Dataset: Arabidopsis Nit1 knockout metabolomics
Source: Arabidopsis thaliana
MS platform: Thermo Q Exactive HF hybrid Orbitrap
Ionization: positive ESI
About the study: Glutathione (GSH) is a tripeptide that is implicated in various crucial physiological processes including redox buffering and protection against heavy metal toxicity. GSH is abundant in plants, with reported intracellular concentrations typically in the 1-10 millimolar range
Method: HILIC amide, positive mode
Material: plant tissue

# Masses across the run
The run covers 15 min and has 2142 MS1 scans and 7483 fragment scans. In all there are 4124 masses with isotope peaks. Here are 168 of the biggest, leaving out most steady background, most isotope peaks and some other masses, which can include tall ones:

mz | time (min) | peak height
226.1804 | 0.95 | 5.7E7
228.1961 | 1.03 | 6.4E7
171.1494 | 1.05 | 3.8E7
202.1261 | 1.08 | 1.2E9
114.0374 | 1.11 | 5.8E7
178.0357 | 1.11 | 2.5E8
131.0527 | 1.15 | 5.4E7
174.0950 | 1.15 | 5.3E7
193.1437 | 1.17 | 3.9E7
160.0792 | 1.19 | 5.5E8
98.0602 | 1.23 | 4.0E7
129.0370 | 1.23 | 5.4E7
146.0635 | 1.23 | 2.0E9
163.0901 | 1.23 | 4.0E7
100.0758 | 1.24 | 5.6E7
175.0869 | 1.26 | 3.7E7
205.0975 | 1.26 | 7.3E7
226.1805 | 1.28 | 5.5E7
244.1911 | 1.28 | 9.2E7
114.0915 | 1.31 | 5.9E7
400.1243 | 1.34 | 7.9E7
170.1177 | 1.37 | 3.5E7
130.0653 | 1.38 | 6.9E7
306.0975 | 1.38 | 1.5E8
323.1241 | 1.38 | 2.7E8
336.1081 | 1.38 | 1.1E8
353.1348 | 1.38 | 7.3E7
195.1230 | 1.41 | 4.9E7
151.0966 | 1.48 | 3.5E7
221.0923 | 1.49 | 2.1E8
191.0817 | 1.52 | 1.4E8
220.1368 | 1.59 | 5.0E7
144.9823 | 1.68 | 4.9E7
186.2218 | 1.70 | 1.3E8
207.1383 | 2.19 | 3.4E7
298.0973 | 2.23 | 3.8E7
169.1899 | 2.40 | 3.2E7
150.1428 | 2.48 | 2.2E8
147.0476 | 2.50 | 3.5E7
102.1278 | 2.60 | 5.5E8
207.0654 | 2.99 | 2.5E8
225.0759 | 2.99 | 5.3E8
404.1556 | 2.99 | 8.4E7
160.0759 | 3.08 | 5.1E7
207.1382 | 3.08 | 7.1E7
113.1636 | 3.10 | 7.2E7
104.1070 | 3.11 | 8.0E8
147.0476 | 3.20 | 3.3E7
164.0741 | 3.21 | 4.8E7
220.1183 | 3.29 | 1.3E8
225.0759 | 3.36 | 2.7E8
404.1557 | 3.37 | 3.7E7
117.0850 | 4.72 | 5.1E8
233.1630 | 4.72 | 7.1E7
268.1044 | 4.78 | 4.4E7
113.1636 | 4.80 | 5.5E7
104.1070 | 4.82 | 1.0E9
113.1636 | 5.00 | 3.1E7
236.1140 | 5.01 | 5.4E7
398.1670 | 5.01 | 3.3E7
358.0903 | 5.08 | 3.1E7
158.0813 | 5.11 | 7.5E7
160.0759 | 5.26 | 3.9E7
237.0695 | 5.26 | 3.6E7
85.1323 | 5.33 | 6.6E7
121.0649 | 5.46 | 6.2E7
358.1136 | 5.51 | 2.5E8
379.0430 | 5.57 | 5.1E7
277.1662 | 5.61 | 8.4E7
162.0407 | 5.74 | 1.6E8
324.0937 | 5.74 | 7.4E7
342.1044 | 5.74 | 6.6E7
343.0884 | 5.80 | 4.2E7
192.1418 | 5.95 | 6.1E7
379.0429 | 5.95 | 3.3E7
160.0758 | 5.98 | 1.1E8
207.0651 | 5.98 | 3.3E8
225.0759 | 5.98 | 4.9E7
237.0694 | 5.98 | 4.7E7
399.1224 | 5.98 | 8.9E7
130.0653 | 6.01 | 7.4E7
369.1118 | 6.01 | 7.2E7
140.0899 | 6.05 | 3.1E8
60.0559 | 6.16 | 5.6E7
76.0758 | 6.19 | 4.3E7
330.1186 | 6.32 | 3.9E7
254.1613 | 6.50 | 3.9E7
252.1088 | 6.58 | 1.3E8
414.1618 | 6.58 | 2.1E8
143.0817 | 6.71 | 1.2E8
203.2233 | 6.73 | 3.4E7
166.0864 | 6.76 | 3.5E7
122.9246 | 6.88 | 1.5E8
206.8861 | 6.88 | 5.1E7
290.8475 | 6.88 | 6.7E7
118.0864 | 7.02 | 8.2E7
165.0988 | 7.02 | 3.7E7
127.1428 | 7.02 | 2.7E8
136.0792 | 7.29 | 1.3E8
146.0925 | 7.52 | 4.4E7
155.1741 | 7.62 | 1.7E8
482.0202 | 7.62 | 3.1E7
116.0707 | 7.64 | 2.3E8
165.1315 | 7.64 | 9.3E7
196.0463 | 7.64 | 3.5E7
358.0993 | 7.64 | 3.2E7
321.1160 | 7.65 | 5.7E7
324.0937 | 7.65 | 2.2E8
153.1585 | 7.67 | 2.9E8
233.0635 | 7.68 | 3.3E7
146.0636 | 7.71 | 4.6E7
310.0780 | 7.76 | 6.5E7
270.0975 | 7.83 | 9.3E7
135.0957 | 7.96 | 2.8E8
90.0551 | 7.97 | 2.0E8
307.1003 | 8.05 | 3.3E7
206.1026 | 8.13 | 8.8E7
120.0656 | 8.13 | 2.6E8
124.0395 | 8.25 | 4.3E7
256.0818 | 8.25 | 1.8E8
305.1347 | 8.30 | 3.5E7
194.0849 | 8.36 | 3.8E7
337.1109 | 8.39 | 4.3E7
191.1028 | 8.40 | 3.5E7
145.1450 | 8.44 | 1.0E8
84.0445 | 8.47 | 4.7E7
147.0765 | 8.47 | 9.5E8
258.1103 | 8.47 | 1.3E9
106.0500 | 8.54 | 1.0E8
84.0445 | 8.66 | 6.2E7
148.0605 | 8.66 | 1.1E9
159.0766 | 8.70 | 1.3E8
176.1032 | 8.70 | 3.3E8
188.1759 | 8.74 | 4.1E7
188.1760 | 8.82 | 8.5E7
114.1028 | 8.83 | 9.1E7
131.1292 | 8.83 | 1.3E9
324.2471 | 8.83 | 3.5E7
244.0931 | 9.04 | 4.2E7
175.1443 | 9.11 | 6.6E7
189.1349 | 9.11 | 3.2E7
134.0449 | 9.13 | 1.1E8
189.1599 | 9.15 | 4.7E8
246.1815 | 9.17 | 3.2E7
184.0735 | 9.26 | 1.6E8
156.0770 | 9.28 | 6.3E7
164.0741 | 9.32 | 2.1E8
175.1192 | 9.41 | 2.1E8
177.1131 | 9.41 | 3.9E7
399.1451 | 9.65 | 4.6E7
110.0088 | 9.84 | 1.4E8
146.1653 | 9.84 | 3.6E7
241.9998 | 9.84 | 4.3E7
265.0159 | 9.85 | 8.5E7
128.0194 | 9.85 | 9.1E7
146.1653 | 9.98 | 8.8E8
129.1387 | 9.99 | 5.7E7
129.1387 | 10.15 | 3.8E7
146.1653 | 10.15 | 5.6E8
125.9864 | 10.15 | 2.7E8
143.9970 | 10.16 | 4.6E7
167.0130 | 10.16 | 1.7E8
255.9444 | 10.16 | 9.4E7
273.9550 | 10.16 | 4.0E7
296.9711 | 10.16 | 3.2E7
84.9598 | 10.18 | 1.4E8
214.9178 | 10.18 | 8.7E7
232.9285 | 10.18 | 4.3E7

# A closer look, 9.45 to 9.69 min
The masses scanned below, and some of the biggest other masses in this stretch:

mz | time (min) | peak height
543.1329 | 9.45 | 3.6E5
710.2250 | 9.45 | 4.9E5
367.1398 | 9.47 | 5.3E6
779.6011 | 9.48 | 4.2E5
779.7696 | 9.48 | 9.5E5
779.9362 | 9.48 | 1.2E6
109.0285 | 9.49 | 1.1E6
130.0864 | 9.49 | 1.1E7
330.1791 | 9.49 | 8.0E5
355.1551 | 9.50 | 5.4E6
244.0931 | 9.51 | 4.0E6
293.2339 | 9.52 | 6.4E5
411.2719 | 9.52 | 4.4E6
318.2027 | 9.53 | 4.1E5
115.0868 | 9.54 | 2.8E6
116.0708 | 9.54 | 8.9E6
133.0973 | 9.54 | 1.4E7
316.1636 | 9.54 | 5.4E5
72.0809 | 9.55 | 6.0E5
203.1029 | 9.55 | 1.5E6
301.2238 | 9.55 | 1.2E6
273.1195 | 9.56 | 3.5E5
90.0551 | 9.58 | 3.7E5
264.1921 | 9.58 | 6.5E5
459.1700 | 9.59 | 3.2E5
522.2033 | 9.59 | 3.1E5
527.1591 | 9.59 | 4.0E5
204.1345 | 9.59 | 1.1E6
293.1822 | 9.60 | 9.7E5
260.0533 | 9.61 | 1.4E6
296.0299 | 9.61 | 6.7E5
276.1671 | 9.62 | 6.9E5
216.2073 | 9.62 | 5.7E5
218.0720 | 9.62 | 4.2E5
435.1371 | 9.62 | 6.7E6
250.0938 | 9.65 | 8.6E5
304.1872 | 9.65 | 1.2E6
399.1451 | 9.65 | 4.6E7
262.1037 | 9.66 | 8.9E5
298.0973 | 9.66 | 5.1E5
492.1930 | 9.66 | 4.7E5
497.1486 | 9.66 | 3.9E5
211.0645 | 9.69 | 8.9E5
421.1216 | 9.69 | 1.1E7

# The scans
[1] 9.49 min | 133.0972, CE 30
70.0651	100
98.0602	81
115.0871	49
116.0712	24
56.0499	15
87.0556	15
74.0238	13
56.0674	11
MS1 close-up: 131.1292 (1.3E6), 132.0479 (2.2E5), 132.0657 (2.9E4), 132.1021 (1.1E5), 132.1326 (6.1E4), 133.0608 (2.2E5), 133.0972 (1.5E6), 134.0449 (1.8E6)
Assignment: Ion formula C5H13N2O2+; adduct and structure open. Estimated probability 1.00. Class: Carboxylic acids and derivatives.
Annotated peaks: 116.0712 C5H10NO2+; 115.0871 C5H11N2O+; 98.0602 C5H8NO+; 87.0556 C3H7N2O+; 74.0238 C2H4NO2+; 70.0651 C4H8N+; 56.0499 C3H6N+

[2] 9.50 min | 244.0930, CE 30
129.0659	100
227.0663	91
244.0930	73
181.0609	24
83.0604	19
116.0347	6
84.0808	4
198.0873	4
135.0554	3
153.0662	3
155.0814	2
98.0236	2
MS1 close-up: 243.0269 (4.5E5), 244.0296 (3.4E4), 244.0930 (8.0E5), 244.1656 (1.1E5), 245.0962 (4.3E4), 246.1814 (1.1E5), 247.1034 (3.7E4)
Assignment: Ion C9H14N3O5+, likely [M+H]+ of C9H13N3O5; structure open. Estimated probability 0.87.
Annotated peaks: 244.0930 C9H14N3O5+ precursor; 227.0663 C9H11N2O5+; 181.0609 C8H9N2O3+; 129.0659 C5H9N2O2+; 116.0347 C4H6NO3+; 83.0604 C4H7N2+
Candidates for C9H13N3O5 [M+H]+, with the chance of each: gamma-Glutamyl-beta-cyanoalanine, N#CCC(NC(=O)CCC(N)C(=O)O)C(=O)O 6%; N#CCCC(NC(=O)CC(N)C(=O)O)C(=O)O (in silico) 6%; none of these 88%

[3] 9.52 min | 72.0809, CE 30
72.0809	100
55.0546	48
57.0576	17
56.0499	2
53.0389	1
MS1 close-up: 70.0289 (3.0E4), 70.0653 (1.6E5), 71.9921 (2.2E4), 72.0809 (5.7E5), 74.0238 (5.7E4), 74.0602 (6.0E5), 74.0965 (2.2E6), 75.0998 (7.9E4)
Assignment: Ion C4H10N+, likely [M+H]+ of C4H9N; structure open. Estimated probability 0.92.
Annotated peaks: 72.0809 C4H10N+ precursor; 56.0499 C3H6N+; 55.0546 C4H7+
Candidates, with the chance of each: Pyrrolidine, C1CCNC1 as [M+H]+ 25%; 1-amino-2-methylpropan-2-ol, CC(C)(O)CN as [M+H-H2O]+ 5%; none of these 70%

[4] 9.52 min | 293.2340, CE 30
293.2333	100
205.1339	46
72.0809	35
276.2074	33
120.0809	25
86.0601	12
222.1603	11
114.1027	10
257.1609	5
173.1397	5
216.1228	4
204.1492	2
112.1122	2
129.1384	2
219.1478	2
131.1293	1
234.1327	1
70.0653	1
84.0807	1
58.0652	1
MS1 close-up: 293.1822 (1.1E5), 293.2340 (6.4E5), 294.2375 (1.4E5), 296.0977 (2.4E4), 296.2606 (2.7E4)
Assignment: Ion C16H29N4O+, likely [M+H]+ of C16H28N4O; structure open. Estimated probability 0.99.
Annotated peaks: 293.2333 C16H29N4O+ precursor; 276.2074 C16H26N3O+; 222.1603 C12H20N3O+; 205.1339 C12H17N2O+; 204.1492 C12H18N3+; 173.1397 C7H17N4O+; 120.0809 C8H10N+; 114.1027 C5H12N3+; 86.0601 C4H8NO+; 72.0809 C4H10N+
Candidates for C16H28N4O [M+H]+, with the chance of each: NCCCCNCCCNC(=O)C(N)Cc1ccccc1 (in silico) 11%; NCCCCNCCCNC(=O)CNCc1ccccc1 (in silico) 5%; none of these 84%

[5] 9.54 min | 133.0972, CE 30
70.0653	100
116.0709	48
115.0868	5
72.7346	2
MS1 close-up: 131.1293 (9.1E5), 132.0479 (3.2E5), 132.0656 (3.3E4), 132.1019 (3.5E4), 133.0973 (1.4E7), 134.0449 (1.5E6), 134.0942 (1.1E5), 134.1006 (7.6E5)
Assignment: [M+H]+ of C5H12N2O2, probably Ornithine, NCCCC(N)C(=O)O. Estimated probability 0.83. Class: Carboxylic acids and derivatives.
Annotated peaks: 116.0709 C5H10NO2+; 115.0868 C5H11N2O+; 70.0653 C4H8N+
Candidates for C5H12N2O2 [M+H]+, with the chance of each: Ornithine, NCCCC(N)C(=O)O 83%; none of these 17%

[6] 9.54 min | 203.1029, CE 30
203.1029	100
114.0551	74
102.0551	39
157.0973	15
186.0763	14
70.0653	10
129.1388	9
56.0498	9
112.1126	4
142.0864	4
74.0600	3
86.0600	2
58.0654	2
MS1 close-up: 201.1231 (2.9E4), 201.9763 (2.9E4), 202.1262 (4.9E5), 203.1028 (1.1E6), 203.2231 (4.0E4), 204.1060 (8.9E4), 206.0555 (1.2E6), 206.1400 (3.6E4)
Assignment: Ion formula C8H15N2O4+; adduct and structure open. Estimated probability 1.00. Class: Carboxylic acids and derivatives.
Annotated peaks: 203.1029 C8H15N2O4+ precursor; 186.0763 C8H12NO4+; 157.0973 C7H13N2O2+; 142.0864 C7H12NO2+; 114.0551 C5H8NO2+; 112.1126 C7H14N+; 102.0551 C4H8NO2+; 70.0653 C4H8N+; 56.0498 C3H6N+

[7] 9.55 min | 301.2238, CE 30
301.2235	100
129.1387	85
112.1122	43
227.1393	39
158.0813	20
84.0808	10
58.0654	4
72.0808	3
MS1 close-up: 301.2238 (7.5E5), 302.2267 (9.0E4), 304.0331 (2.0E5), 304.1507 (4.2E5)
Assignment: Ion C14H29N4O3+, likely [M+H]+ of C14H28N4O3; structure open. Estimated probability 0.76.
Annotated peaks: 301.2235 C14H29N4O3+ precursor; 227.1393 C11H19N2O3+; 158.0813 C7H12NO3+; 129.1387 C7H17N2+; 112.1122 C7H14N+; 84.0808 C5H10N+; 58.0654 C3H8N+
Candidates for C14H28N4O3 [M+H]+, with the chance of each: NCCCNCCCCNCCCNC(=O)C=CC(=O)O (in silico) 15%; none of these 85%

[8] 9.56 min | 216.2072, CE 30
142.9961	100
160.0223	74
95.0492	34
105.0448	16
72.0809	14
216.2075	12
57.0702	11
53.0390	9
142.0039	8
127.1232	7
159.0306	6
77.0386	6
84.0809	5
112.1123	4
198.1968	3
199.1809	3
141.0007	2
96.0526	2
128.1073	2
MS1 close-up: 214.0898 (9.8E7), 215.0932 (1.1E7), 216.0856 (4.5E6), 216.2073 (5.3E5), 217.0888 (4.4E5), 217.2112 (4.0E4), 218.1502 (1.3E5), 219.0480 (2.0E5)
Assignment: Tentative composition C11H26N3O+. Some main peaks are unassigned, so the spectrum may be mixed. The spectrum may be mixed.

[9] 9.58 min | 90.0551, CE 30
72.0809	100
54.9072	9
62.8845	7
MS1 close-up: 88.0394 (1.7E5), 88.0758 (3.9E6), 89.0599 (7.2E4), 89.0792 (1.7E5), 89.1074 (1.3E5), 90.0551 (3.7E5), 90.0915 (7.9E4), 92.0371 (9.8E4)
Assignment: Tentative composition C3H8NO2+. Some main peaks are unassigned, so the spectrum may be mixed.

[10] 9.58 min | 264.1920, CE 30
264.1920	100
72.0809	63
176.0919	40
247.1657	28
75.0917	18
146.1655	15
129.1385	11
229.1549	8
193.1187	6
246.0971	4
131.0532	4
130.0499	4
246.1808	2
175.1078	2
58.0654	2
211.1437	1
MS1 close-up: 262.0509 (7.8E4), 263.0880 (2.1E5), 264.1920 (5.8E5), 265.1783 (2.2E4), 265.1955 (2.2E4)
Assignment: Ion C11H26N3O4+, likely [M+H]+ of C11H25N3O4; structure open. Estimated probability 0.99.
Annotated peaks: 264.1920 C11H26N3O4+ precursor; 247.1657 C11H23N2O4+; 229.1549 C11H21N2O3+; 193.1187 C7H17N2O4+; 176.0919 C7H14NO4+; 146.1655 C7H20N3+; 130.0499 C5H8NO3+; 129.1385 C7H17N2+; 75.0917 C3H11N2+; 72.0809 C4H10N+

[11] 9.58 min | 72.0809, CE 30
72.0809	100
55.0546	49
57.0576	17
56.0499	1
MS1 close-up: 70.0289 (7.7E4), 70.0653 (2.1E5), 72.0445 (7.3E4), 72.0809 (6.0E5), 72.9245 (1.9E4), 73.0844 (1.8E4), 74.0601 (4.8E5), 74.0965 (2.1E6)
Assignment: Ion formula C4H10N+; adduct and structure open. May be an in-source fragment. Estimated probability 1.00.
Annotated peaks: 72.0809 C4H10N+ precursor; 55.0546 C4H7+

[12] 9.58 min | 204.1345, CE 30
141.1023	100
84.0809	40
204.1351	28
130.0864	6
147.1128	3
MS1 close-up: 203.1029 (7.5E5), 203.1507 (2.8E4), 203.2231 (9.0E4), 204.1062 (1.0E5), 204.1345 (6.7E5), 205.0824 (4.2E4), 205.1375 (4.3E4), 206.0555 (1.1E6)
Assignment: Tentatively N(6)-glycyl-lysine, NCC(=O)NCCCCC(N)C(=O)O (C8H17N3O3, [M+H]+). Estimated probability 0.51.
Annotated peaks: 204.1351 C8H18N3O3+ precursor; 141.1023 C7H13N2O+; 130.0864 C6H12NO2+; 84.0809 C5H10N+
Candidates for C8H17N3O3 [M+H]+, with the chance of each: N(6)-glycyl-lysine, NCC(=O)NCCCCC(N)C(=O)O 51%; none of these 49%

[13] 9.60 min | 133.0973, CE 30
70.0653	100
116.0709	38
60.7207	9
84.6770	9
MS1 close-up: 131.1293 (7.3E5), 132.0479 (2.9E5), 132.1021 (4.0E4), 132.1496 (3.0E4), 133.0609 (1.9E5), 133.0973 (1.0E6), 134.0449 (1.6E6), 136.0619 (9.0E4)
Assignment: [M+H]+ of C5H12N2O2, probably Ornithine, NCCCC(N)C(=O)O. Estimated probability 0.83. Class: Carboxylic acids and derivatives.
Annotated peaks: 116.0709 C5H10NO2+; 70.0653 C4H8N+
Candidates for C5H12N2O2 [M+H]+, with the chance of each: Ornithine, NCCCC(N)C(=O)O 83%; none of these 17%

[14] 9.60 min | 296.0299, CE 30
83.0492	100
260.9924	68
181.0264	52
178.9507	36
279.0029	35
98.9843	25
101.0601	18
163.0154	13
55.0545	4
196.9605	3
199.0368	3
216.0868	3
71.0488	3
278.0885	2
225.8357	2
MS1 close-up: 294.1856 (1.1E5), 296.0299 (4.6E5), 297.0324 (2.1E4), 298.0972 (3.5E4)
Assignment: Ion C5H16NO9P2+, likely [M+NH4]+ of C5H12O9P2; structure open. Estimated probability 0.99.
Annotated peaks: 279.0029 C5H13O9P2+; 260.9924 C5H11O8P2+; 178.9507 H5O7P2+; 101.0601 C5H9O2+; 98.9843 H4O4P+; 83.0492 C5H7O+; 55.0545 C4H7+
Candidates for C5H12O9P2 [M+NH4]+, with the chance of each: 3-Methyl-1,2,3,4-tetrahydroxybutane-1,3-cyclic bisphosphate, CC1(CO)OP(=O)(O)OP(=O)(O)OCC1O 42%; O=P(O)(O)OP(=O)(O)OCC1OCCC1O 23%; none of these 35%

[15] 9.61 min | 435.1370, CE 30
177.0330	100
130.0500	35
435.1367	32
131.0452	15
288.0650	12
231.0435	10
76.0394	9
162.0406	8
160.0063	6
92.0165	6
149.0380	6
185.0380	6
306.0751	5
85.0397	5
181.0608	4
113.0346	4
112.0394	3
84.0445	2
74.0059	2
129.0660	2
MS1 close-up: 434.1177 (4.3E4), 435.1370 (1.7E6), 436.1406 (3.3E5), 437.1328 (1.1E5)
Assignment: Candidate ion formulas, none certain: C16H27N4O6S2+, score 0.62. If right, neutral C16H26N4O6S2, [M+H]+. Under C16H27N4O6S2+: assigned product ions: 306.0751 C10H16N3O6S+, 288.0650 C10H14N3O5S+, 181.0608 C8H9N2O3+, 160.0063 C5H6NO3S+, 131.0452 C4H7N2O3+, 130.0500 C5H8NO3+, 92.0165 C2H6NOS+, 85.0397 C3H5N2O+, 76.0394 C2H6NO2+. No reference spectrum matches.

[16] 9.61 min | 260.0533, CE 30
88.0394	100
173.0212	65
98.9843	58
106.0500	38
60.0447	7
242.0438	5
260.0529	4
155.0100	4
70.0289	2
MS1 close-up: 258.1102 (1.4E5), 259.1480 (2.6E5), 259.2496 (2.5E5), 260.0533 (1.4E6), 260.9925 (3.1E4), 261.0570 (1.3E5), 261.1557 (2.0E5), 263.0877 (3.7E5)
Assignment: [M+H]+ of C6H14NO8P, probably glycero-3-phosphoserine, NC(COP(=O)(O)OCC(O)CO)C(=O)O. Estimated probability 0.75. Class: Glycerophospholipids.
Annotated peaks: 260.0529 C6H15NO8P+ precursor; 173.0212 C3H10O6P+; 106.0500 C3H8NO3+; 98.9843 H4O4P+; 88.0394 C3H6NO2+; 60.0447 C2H6NO+
Candidates for C6H14NO8P [M+H]+, with the chance of each: glycero-3-phosphoserine, NC(COP(=O)(O)OCC(O)CO)C(=O)O 75%; NC(COP(=O)(O)OC(CO)CO)C(=O)O 5%; none of these 20%

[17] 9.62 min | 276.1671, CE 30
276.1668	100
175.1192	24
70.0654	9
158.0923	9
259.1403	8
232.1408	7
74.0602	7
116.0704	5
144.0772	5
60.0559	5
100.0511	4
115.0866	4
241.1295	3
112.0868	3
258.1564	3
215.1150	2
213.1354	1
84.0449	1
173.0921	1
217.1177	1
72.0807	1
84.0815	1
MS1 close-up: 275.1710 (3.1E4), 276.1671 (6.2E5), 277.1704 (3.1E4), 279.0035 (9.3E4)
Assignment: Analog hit: Valylarginine | CC(C)C(N)C(=O)NC(CCCN=C(N)N)C(=O)O | [M+H]+ | delta +1.9793 | +O -CH2. That gives C10H21N5O4 ([M+H]+). The formula is firmer than the structure.
Annotated peaks: 276.1668 C10H22N5O4+ precursor; 259.1403 C10H19N4O4+; 258.1564 C10H20N5O3+; 241.1295 C10H17N4O3+; 217.1177 C9H17N2O4+; 213.1354 C9H17N4O2+; 175.1192 C6H15N4O2+; 158.0923 C6H12N3O2+; 144.0772 C5H10N3O2+; 116.0704 C5H10NO2+; 115.0866 C5H11N2O+; 112.0868 C5H10N3+; 84.0815 C5H10N+; 74.0602 C3H8NO+; 72.0807 C4H10N+; 70.0654 C4H8N+

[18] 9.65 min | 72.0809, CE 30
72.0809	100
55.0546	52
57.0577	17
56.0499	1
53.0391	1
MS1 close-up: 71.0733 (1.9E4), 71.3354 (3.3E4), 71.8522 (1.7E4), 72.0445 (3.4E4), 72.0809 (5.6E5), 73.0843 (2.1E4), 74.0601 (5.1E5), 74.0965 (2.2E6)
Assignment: Ion formula C4H10N+; adduct and structure open. May be an in-source fragment. Estimated probability 1.00.
Annotated peaks: 72.0809 C4H10N+ precursor; 55.0546 C4H7+

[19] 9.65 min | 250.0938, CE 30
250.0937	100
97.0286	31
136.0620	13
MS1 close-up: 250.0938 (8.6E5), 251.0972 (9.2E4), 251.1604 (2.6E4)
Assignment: Ion formula C10H12N5O3+; adduct and structure open. May be an in-source fragment. Estimated probability 0.99.
Annotated peaks: 250.0937 C10H12N5O3+ precursor; 136.0620 C5H6N5+; 97.0286 C5H5O2+

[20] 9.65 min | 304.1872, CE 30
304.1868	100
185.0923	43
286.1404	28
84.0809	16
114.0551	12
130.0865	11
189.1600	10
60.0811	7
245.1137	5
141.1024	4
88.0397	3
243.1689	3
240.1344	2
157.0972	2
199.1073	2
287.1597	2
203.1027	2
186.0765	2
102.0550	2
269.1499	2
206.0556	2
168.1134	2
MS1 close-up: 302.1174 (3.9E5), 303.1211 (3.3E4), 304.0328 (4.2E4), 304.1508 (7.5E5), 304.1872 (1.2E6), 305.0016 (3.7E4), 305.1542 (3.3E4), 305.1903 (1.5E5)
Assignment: Tentative composition C13H26N3O5+. Estimated probability 0.81.
Annotated peaks: 304.1868 C13H26N3O5+ precursor; 287.1597 C13H23N2O5+; 269.1499 C13H21N2O4+; 245.1137 C10H17N2O5+; 240.1344 C11H18N3O3+; 203.1027 C8H15N2O4+; 199.1073 C9H15N2O3+; 189.1600 C9H21N2O2+; 186.0765 C8H12NO4+; 185.0923 C8H13N2O3+; 157.0972 C7H13N2O2+; 141.1024 C7H13N2O+; 130.0865 C6H12NO2+; 114.0551 C5H8NO2+; 102.0550 C4H8NO2+; 88.0397 C3H6NO2+; 84.0809 C5H10N+; 60.0811 C3H10N+

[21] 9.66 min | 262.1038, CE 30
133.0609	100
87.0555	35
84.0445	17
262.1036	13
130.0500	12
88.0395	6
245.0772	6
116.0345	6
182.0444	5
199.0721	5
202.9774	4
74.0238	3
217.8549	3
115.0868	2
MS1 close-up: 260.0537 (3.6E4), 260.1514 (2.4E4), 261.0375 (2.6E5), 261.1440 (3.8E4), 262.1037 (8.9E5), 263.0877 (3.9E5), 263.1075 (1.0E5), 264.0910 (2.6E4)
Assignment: [M+H]+ of C9H15N3O6, probably gamma-Glutamylasparagine, NC(=O)CC(NC(=O)CCC(N)C(=O)O)C(=O)O. Estimated probability 0.72. Class: Carboxylic acids and derivatives.
Annotated peaks: 262.1036 C9H16N3O6+ precursor; 245.0772 C9H13N2O6+; 199.0721 C8H11N2O4+; 182.0444 C8H8NO4+; 133.0609 C4H9N2O3+ (piece *NC(CC(N)=O)C(=O)O); 130.0500 C5H8NO3+ (piece *C(=O)CCC(N)C(=O)O); 116.0345 C4H6NO3+ (piece *C(CC(N)=O)C(=O)O); 88.0395 C3H6NO2+; 87.0555 C3H7N2O+; 84.0445 C4H6NO+
Candidates for C9H15N3O6 [M+H]+, with the chance of each: gamma-Glutamylasparagine, NC(=O)CC(NC(=O)CCC(N)C(=O)O)C(=O)O 72%; glu-asn, NC(=O)CC(NC(=O)C(N)CCC(=O)O)C(=O)O 3%; none of these 25%

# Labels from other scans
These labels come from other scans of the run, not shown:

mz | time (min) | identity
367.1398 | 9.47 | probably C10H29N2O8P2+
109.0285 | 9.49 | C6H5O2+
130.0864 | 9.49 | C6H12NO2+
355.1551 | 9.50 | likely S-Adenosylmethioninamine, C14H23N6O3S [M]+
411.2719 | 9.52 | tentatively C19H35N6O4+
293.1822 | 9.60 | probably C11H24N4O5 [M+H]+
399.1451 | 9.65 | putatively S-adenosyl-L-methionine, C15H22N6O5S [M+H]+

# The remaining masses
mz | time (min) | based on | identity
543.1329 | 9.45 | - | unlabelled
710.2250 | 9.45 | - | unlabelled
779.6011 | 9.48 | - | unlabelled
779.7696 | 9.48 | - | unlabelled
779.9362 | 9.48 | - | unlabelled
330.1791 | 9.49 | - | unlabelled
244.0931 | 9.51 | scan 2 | probably C9H13N3O5 [M+H]+
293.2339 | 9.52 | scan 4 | probably C16H28N4O [M+H]+
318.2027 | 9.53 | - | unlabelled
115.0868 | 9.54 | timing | probably [M+H-H2O]+ of the molecule that gives 133.0973 (likely Ornithine)
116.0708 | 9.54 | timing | probably [M+H-NH3]+ of the molecule that gives 133.0973 (likely Ornithine)
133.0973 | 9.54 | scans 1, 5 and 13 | likely Ornithine, C5H12N2O2 [M+H]+
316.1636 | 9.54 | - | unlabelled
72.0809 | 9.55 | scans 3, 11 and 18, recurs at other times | probably C4H9N [M+H]+ (perhaps background, or a peak's tail)
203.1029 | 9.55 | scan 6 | C8H15N2O4+
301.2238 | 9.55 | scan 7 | probably C14H28N4O3 [M+H]+
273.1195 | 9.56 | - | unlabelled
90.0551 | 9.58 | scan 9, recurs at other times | tentatively C3H8NO2+ (the spectrum may be mixed) (perhaps background, or a peak's tail)
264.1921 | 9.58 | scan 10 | probably C11H25N3O4 [M+H]+
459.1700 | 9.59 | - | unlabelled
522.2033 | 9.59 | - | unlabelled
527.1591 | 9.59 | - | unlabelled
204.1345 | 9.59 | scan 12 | tentatively N(6)-glycyl-lysine, C8H17N3O3 [M+H]+
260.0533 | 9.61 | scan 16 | likely glycero-3-phosphoserine, C6H14NO8P [M+H]+
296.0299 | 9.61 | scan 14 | probably C5H12O9P2 [M+NH4]+
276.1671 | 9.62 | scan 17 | probably C10H21N5O4 [M+H]+
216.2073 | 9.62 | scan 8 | tentatively C11H26N3O+ (the spectrum may be mixed)
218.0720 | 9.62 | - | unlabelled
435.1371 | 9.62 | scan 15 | unlabelled
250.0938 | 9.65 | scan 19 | C10H12N5O3+
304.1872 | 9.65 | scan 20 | tentatively C13H26N3O5+
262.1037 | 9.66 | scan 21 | likely gamma-Glutamylasparagine, C9H15N3O6 [M+H]+
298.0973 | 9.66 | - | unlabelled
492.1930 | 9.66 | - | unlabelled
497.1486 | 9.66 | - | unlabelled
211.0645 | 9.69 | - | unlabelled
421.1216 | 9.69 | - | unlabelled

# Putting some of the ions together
- At 9.54 min, 3 masses probably come from one molecule, likely Ornithine (C5H12N2O2): 133.0973 [M+H]+, 115.0868 [M+H-H2O]+ and 116.0708 [M+H-NH3]+.